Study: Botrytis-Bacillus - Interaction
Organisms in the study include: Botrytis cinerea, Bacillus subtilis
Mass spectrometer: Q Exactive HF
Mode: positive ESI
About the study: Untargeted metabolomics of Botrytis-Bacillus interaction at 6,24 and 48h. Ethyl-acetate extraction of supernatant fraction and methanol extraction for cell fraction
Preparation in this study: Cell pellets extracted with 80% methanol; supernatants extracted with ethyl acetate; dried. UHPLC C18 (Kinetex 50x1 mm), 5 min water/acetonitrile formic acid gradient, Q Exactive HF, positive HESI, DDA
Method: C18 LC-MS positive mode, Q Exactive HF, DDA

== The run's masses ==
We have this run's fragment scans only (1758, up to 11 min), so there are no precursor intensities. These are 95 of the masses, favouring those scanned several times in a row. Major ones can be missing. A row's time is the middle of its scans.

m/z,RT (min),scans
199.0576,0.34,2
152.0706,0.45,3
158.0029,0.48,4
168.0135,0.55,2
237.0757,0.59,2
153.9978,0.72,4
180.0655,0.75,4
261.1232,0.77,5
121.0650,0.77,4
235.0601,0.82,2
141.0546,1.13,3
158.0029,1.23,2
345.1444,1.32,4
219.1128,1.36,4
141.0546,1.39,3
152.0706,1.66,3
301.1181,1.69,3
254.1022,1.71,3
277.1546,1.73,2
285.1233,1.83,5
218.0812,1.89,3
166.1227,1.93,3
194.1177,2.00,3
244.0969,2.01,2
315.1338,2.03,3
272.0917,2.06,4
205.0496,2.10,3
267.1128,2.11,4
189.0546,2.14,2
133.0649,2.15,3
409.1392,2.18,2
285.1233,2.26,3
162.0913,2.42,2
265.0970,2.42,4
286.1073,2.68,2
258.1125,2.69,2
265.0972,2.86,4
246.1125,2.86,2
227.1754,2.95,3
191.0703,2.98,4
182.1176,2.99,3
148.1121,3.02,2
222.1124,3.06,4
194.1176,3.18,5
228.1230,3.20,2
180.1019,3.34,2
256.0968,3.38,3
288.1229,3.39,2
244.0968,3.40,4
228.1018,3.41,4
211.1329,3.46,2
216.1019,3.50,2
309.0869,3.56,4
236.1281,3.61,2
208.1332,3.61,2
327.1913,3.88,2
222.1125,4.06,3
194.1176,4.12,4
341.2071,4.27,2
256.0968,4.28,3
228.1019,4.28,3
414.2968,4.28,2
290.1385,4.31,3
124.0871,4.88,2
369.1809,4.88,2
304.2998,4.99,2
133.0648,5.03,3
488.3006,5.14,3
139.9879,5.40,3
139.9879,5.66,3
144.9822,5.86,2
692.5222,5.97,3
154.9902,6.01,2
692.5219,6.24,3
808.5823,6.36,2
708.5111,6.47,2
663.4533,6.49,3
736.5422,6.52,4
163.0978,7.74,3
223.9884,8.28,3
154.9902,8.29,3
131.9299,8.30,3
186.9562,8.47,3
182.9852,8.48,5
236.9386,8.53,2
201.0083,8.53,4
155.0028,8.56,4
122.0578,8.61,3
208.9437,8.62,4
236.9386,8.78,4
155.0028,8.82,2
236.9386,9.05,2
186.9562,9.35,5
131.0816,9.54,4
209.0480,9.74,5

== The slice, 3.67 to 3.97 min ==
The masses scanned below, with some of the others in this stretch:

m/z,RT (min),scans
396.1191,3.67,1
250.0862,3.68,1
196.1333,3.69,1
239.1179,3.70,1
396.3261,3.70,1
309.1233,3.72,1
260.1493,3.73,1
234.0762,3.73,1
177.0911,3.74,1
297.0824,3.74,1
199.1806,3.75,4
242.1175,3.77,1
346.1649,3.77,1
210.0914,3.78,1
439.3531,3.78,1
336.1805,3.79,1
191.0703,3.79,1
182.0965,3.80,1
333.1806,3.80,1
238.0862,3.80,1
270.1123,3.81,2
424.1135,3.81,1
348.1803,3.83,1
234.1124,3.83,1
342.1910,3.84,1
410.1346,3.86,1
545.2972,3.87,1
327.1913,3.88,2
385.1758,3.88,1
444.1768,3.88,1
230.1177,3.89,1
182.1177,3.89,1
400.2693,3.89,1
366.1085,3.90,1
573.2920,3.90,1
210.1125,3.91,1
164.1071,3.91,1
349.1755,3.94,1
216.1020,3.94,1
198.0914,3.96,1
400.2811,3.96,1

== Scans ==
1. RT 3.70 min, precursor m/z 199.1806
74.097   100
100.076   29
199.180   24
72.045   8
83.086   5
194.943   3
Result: Ion C11H23N2O+, likely [M+H]+ of C11H22N2O; structure open. Confidence 0.96.
Candidates for C11H22N2O [M+H]+, with the chance of each: 3-cyclohexyl-1,1-diethylurea, CCN(CC)C(=O)NC1CCCCC1, p=20%; none of these, p=80%
Peak formulas, by exact mass: m/z 72.045 C3H6NO+; m/z 74.097 C4H12N+; m/z 83.086 C6H11+; m/z 100.076 C5H10NO+ (C6H13N lost); m/z 199.180 C11H23N2O+ (precursor)

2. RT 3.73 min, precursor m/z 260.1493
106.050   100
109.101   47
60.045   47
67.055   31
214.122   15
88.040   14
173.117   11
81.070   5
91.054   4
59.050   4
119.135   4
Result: Ion C12H22NO5+, likely [M+H]+ of C12H21NO5; structure open. Confidence 0.98.
Peak formulas, by exact mass: m/z 59.050 C3H7O+; m/z 60.045 C2H6NO+; m/z 67.055 C5H7+; m/z 81.070 C6H9+; m/z 88.040 C3H6NO2+; m/z 91.054 C7H7+; m/z 106.050 C3H8NO3+; m/z 109.101 C8H13+; m/z 173.117 C9H17O3+ (C3H5NO2 lost)

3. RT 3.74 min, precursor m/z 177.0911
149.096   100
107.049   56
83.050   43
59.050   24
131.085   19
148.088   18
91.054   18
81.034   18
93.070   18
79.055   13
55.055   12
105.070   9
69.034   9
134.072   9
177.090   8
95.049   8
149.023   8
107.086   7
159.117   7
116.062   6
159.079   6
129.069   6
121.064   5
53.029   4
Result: The ion is C11H13O2+. Possibly formed in the source. Confidence 0.99.
Peak formulas, by exact mass: m/z 55.055 C4H7+; m/z 59.050 C3H7O+; m/z 69.034 C4H5O+; m/z 79.055 C6H7+ (C5H6O2 lost); m/z 81.034 C5H5O+ (C6H8O lost); m/z 83.050 C5H7O+ (C6H6O lost); m/z 91.054 C7H7+ (C4H6O2 lost); m/z 93.070 C7H9+ (C4H4O2 lost); m/z 95.049 C6H7O+ (C5H6O lost); m/z 105.070 C8H9+ (C3H4O2 lost); m/z 107.049 C7H7O+ (C4H6O lost); m/z 107.086 C8H11+ (C3H2O2 lost); m/z 121.064 C8H9O+ (C3H4O lost); m/z 131.085 C10H11+ (CH2O2 lost); m/z 148.088 C10H12O+•; m/z 149.096 C10H13O+ (CO lost); m/z 177.090 C11H13O2+ (precursor)

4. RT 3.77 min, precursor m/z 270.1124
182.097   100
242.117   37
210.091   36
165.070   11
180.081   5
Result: Ion C16H16NO3+, likely [M+H]+ of C16H15NO3; structure open. Confidence 0.98.
Peak formulas, by exact mass: m/z 165.070 C13H9+; m/z 180.081 C13H10N+ (C3H6O3 lost); m/z 182.097 C13H12N+ (C3H4O3 lost); m/z 210.091 C14H12NO+ (C2H4O2 lost); m/z 242.117 C15H16NO2+ (CO lost)

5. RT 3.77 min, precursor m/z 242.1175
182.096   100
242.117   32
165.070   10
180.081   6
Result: The ion is C15H16NO2+. Confidence 1.00.
Peak formulas, by exact mass: m/z 165.070 C13H9+ (C2H7NO2 lost); m/z 180.081 C13H10N+ (C2H6O2 lost); m/z 182.096 C13H12N+ (C2H4O2 lost); m/z 242.117 C15H16NO2+ (precursor)

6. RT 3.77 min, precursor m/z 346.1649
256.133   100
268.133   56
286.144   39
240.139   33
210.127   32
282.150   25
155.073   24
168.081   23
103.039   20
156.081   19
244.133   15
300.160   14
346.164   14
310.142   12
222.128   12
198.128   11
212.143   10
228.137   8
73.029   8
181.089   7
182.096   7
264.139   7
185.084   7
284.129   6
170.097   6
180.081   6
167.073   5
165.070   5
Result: Ion C19H24NO5+, likely [M+H]+ of C19H23NO5; structure open. Confidence 0.91.
Peak formulas, by exact mass: m/z 73.029 C3H5O2+; m/z 103.039 C4H7O3+; m/z 155.073 C11H9N+•; m/z 156.081 C11H10N+; m/z 165.070 C13H9+; m/z 168.081 C12H10N+; m/z 170.097 C12H12N+; m/z 180.081 C13H10N+; m/z 182.096 C13H12N+; m/z 198.128 C14H16N+; m/z 210.127 C15H16N+; m/z 212.143 C15H18N+; m/z 222.128 C16H16N+; m/z 240.139 C16H18NO+; m/z 244.133 C15H18NO2+; m/z 256.133 C16H18NO2+ (C3H6O3 lost); m/z 264.139 C18H18NO+; m/z 268.133 C17H18NO2+ (C2H6O3 lost); m/z 282.150 C18H20NO2+ (CH2O2 + H2O lost); m/z 284.129 C17H18NO3+ (C2H6O2 lost); m/z 286.144 C17H20NO3+ (C2H4O2 lost); m/z 300.160 C18H22NO3+ (CH2O2 lost); m/z 346.164 C19H24NO5+ (precursor)

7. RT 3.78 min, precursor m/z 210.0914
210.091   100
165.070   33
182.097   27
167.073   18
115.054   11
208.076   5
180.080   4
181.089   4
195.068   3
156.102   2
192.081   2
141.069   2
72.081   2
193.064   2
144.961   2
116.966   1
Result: The ion is C14H12NO+. Confidence 1.00.
Peak formulas, by exact mass: m/z 115.054 C9H7+ (C5H5NO lost); m/z 141.069 C11H9+ (C3H3NO lost); m/z 165.070 C13H9+ (CH3NO lost); m/z 167.073 C12H9N+•; m/z 180.080 C13H10N+ (CH2O lost); m/z 181.089 C13H11N+•; m/z 182.097 C13H12N+ (CO lost); m/z 192.081 C14H10N+ (H2O lost); m/z 193.064 C14H9O+ (NH3 lost); m/z 210.091 C14H12NO+ (precursor)

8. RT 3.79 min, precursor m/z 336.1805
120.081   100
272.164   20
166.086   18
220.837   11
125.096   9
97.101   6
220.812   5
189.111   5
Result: Ion C18H26NO5+, likely [M+H]+ of C18H25NO5; structure open. Confidence 0.98.
Candidates for C18H25NO5 [M+H]+, with the chance of each: 9-[[(1S)-1-carboxy-2-phenylethyl]amino]-9-oxononanoic acid, O=C(O)CCCCCCCC(=O)NC(Cc1ccccc1)C(=O)O (in silico), p=21%; none of these, p=79%
Peak formulas, by exact mass: m/z 97.101 C7H13+; m/z 120.081 C8H10N+; m/z 125.096 C8H13O+; m/z 166.086 C9H12NO2+

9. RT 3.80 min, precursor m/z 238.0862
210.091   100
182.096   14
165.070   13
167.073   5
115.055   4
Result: The ion is C15H12NO2+. Confidence 1.00.
Peak formulas, by exact mass: m/z 115.055 C9H7+; m/z 165.070 C13H9+ (C2H3NO2 lost); m/z 182.096 C13H12N+ (C2O2 lost); m/z 210.091 C14H12NO+ (CO lost)

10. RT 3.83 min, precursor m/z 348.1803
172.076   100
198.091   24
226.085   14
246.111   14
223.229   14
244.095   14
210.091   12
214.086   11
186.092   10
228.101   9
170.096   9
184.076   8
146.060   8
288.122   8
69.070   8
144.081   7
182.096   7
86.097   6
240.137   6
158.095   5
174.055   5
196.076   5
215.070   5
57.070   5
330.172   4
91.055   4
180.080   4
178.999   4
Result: The ion is C19H26NO5+. Confidence 0.99.
Peak formulas, by exact mass: m/z 57.070 C4H9+; m/z 69.070 C5H9+; m/z 86.097 C5H12N+; m/z 144.081 C10H10N+; m/z 146.060 C9H8NO+; m/z 170.096 C12H12N+; m/z 172.076 C11H10NO+; m/z 174.055 C10H8NO2+; m/z 182.096 C13H12N+; m/z 184.076 C12H10NO+; m/z 186.092 C12H12NO+; m/z 198.091 C13H12NO+; m/z 214.086 C13H12NO2+; m/z 215.070 C13H11O3+

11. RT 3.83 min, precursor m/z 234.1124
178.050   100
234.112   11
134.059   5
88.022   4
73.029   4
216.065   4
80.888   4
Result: Ion C13H16NO3+, likely [M+H]+ of C13H15NO3; structure open. Confidence 0.90.
Peak formulas, by exact mass: m/z 73.029 C3H5O2+; m/z 178.050 C9H8NO3+ (C4H8 lost); m/z 234.112 C13H16NO3+ (precursor)

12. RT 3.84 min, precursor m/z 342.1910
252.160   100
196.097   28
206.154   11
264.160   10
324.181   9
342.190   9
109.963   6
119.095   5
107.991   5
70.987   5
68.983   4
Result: The ion is C17H28NO6+. Confidence 1.00.
Peak formulas, by exact mass: m/z 196.097 C10H14NO3+; m/z 206.154 C13H20NO+; m/z 252.160 C14H22NO3+ (C3H6O3 lost); m/z 264.160 C15H22NO3+ (C2H6O3 lost); m/z 324.181 C17H26NO5+ (H2O lost); m/z 342.190 C17H28NO6+ (precursor)

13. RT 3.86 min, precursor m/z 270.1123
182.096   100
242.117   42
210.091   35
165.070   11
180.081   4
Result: Ion C16H16NO3+, likely [M+H]+ of C16H15NO3; structure open. Confidence 0.98.
Peak formulas, by exact mass: m/z 165.070 C13H9+; m/z 180.081 C13H10N+ (C3H6O3 lost); m/z 182.096 C13H12N+ (C3H4O3 lost); m/z 210.091 C14H12NO+ (C2H4O2 lost); m/z 242.117 C15H16NO2+ (CO lost)

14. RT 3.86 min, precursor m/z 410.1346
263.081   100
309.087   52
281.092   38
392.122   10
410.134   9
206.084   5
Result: Ion C21H20N3O6+, likely [M+H]+ of C21H19N3O6; structure open. Confidence 0.96.
Candidates for C21H19N3O6 [M+H]+, with the chance of each: CC(O)C(NC(=O)c1cc2c([nH]c3ccccc32)c(-c2ccc(CO)o2)n1)C(=O)O (in silico), p=16%; none of these, p=84%
Peak formulas, by exact mass: m/z 263.081 C16H11N2O2+; m/z 281.092 C16H13N2O3+; m/z 309.087 C17H13N2O4+; m/z 410.134 C21H20N3O6+ (precursor)

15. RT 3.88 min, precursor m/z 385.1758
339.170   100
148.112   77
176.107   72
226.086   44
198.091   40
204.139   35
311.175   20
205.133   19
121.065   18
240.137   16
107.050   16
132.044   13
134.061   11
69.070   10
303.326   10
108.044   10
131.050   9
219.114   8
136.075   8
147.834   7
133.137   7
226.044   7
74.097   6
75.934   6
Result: Ion C21H25N2O5+, likely [M+H]+ of C21H24N2O5; structure open. Confidence 0.92.
Peak formulas, by exact mass: m/z 69.070 C5H9+; m/z 74.097 C4H12N+; m/z 107.050 C7H7O+; m/z 108.044 C6H6NO+; m/z 121.065 C8H9O+; m/z 131.050 C9H7O+; m/z 132.044 C8H6NO+; m/z 134.061 C8H8NO+; m/z 136.075 C8H10NO+; m/z 148.112 C10H14N+; m/z 176.107 C11H14NO+; m/z 198.091 C13H12NO+; m/z 204.139 C13H18NO+; m/z 205.133 C12H17N2O+; m/z 226.086 C14H12NO2+; m/z 240.137 C13H20O4+•; m/z 339.170 C20H23N2O3+ (CH2O2 lost)

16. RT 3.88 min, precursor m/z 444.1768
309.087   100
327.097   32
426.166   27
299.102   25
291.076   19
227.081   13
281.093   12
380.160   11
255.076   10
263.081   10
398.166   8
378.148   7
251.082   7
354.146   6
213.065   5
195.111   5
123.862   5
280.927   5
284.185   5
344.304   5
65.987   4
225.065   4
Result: Ion C22H26N3O7+, likely [M+H]+ of C22H25N3O7; structure open. Confidence 0.97. Likely class: Harmala alkaloids.
Peak formulas, by exact mass: m/z 227.081 C13H11N2O2+; m/z 251.082 C15H11N2O2+; m/z 255.076 C14H11N2O3+; m/z 281.093 C16H13N2O3+; m/z 309.087 C17H13N2O4+; m/z 354.146 C19H20N3O4+ (C3H6O3 lost); m/z 380.160 C21H22N3O4+ (CH2O2 + H2O lost); m/z 426.166 C22H24N3O6+ (H2O lost)

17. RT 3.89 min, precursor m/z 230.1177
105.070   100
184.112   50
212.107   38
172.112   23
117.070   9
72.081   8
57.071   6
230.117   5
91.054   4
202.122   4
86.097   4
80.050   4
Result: Ion C14H16NO2+, likely [M+H]+ of C14H15NO2; structure open. Confidence 0.98.
Peak formulas, by exact mass: m/z 57.071 C4H9+; m/z 72.081 C4H10N+; m/z 105.070 C8H9+; m/z 117.070 C9H9+; m/z 172.112 C12H14N+ (C2H2O2 lost); m/z 184.112 C13H14N+ (CH2O2 lost); m/z 212.107 C14H14NO+ (H2O lost); m/z 230.117 C14H16NO2+ (precursor)

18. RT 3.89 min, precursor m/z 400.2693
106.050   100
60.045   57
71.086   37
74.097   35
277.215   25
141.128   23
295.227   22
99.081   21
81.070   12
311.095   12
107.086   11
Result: Ion C21H38NO6+, likely [M+H]+ of C21H37NO6; structure open. Confidence 0.95.
Candidates for C21H37NO6 [M+H]+, with the chance of each: CCCCCC(=O)CCCC(=O)CCCCCCCC(=O)NC(CO)C(=O)O (in silico), p=9%; CCCCCCCCC(=O)C(=O)CCCCCCCC(=O)NC(CO)C(=O)O (in silico), p=3%; none of these, p=88%
Peak formulas, by exact mass: m/z 60.045 C2H6NO+; m/z 71.086 C5H11+; m/z 74.097 C4H12N+; m/z 81.070 C6H9+; m/z 99.081 C6H11O+; m/z 106.050 C3H8NO3+; m/z 107.086 C8H11+; m/z 141.128 C9H17O+; m/z 295.227 C18H31O3+

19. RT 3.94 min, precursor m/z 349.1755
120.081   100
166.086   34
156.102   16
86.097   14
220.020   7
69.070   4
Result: Ion C18H25N2O5+, likely [M+H]+ of C18H24N2O5; structure open. Confidence 0.90.
Peak formulas, by exact mass: m/z 69.070 C5H9+; m/z 86.097 C5H12N+; m/z 120.081 C8H10N+; m/z 156.102 C8H14NO2+; m/z 166.086 C9H12NO2+

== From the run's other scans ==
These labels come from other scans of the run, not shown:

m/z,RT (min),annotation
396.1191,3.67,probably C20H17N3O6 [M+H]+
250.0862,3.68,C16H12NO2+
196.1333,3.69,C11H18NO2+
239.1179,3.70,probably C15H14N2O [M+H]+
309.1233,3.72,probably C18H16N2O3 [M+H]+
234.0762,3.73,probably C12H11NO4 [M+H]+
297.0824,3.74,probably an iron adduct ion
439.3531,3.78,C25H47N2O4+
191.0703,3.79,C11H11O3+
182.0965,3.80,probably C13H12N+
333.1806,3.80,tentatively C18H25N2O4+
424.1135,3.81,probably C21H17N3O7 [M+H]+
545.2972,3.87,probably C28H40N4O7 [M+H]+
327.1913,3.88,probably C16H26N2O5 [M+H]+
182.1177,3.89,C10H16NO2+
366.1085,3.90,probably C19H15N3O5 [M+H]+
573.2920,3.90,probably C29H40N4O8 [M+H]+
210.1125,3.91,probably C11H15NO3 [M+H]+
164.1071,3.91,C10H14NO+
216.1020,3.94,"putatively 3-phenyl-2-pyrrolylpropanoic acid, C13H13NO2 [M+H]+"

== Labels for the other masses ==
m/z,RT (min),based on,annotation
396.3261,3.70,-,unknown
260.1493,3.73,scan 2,probably C12H21NO5 [M+H]+
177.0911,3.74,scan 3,C11H13O2+
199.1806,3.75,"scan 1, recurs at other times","probably C11H22N2O [M+H]+ (perhaps background, or a peak's tail)"
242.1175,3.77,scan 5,C15H16NO2+
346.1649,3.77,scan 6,probably C19H23NO5 [M+H]+
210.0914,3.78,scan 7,C14H12NO+
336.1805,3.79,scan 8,probably C18H25NO5 [M+H]+
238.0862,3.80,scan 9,C15H12NO2+
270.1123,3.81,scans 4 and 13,probably C16H15NO3 [M+H]+
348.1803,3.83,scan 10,C19H26NO5+
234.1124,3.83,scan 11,probably C13H15NO3 [M+H]+
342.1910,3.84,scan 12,C17H28NO6+
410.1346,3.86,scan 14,probably C21H19N3O6 [M+H]+
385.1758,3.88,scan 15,probably C21H24N2O5 [M+H]+
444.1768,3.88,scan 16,probably C22H25N3O7 [M+H]+
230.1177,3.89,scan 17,probably C14H15NO2 [M+H]+
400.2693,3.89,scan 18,probably C21H37NO6 [M+H]+
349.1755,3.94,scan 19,probably C18H24N2O5 [M+H]+
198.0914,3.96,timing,probably [M+H-H2O]+ of the molecule that gives 216.1020 (putatively 3-phenyl-2-pyrrolylpropanoic acid)
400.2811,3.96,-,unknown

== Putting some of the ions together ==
- At 3.94 min, 2 masses probably come from one molecule, putatively 3-phenyl-2-pyrrolylpropanoic acid (C13H13NO2): 216.1020 [M+H]+ and 198.0914 [M+H-H2O]+.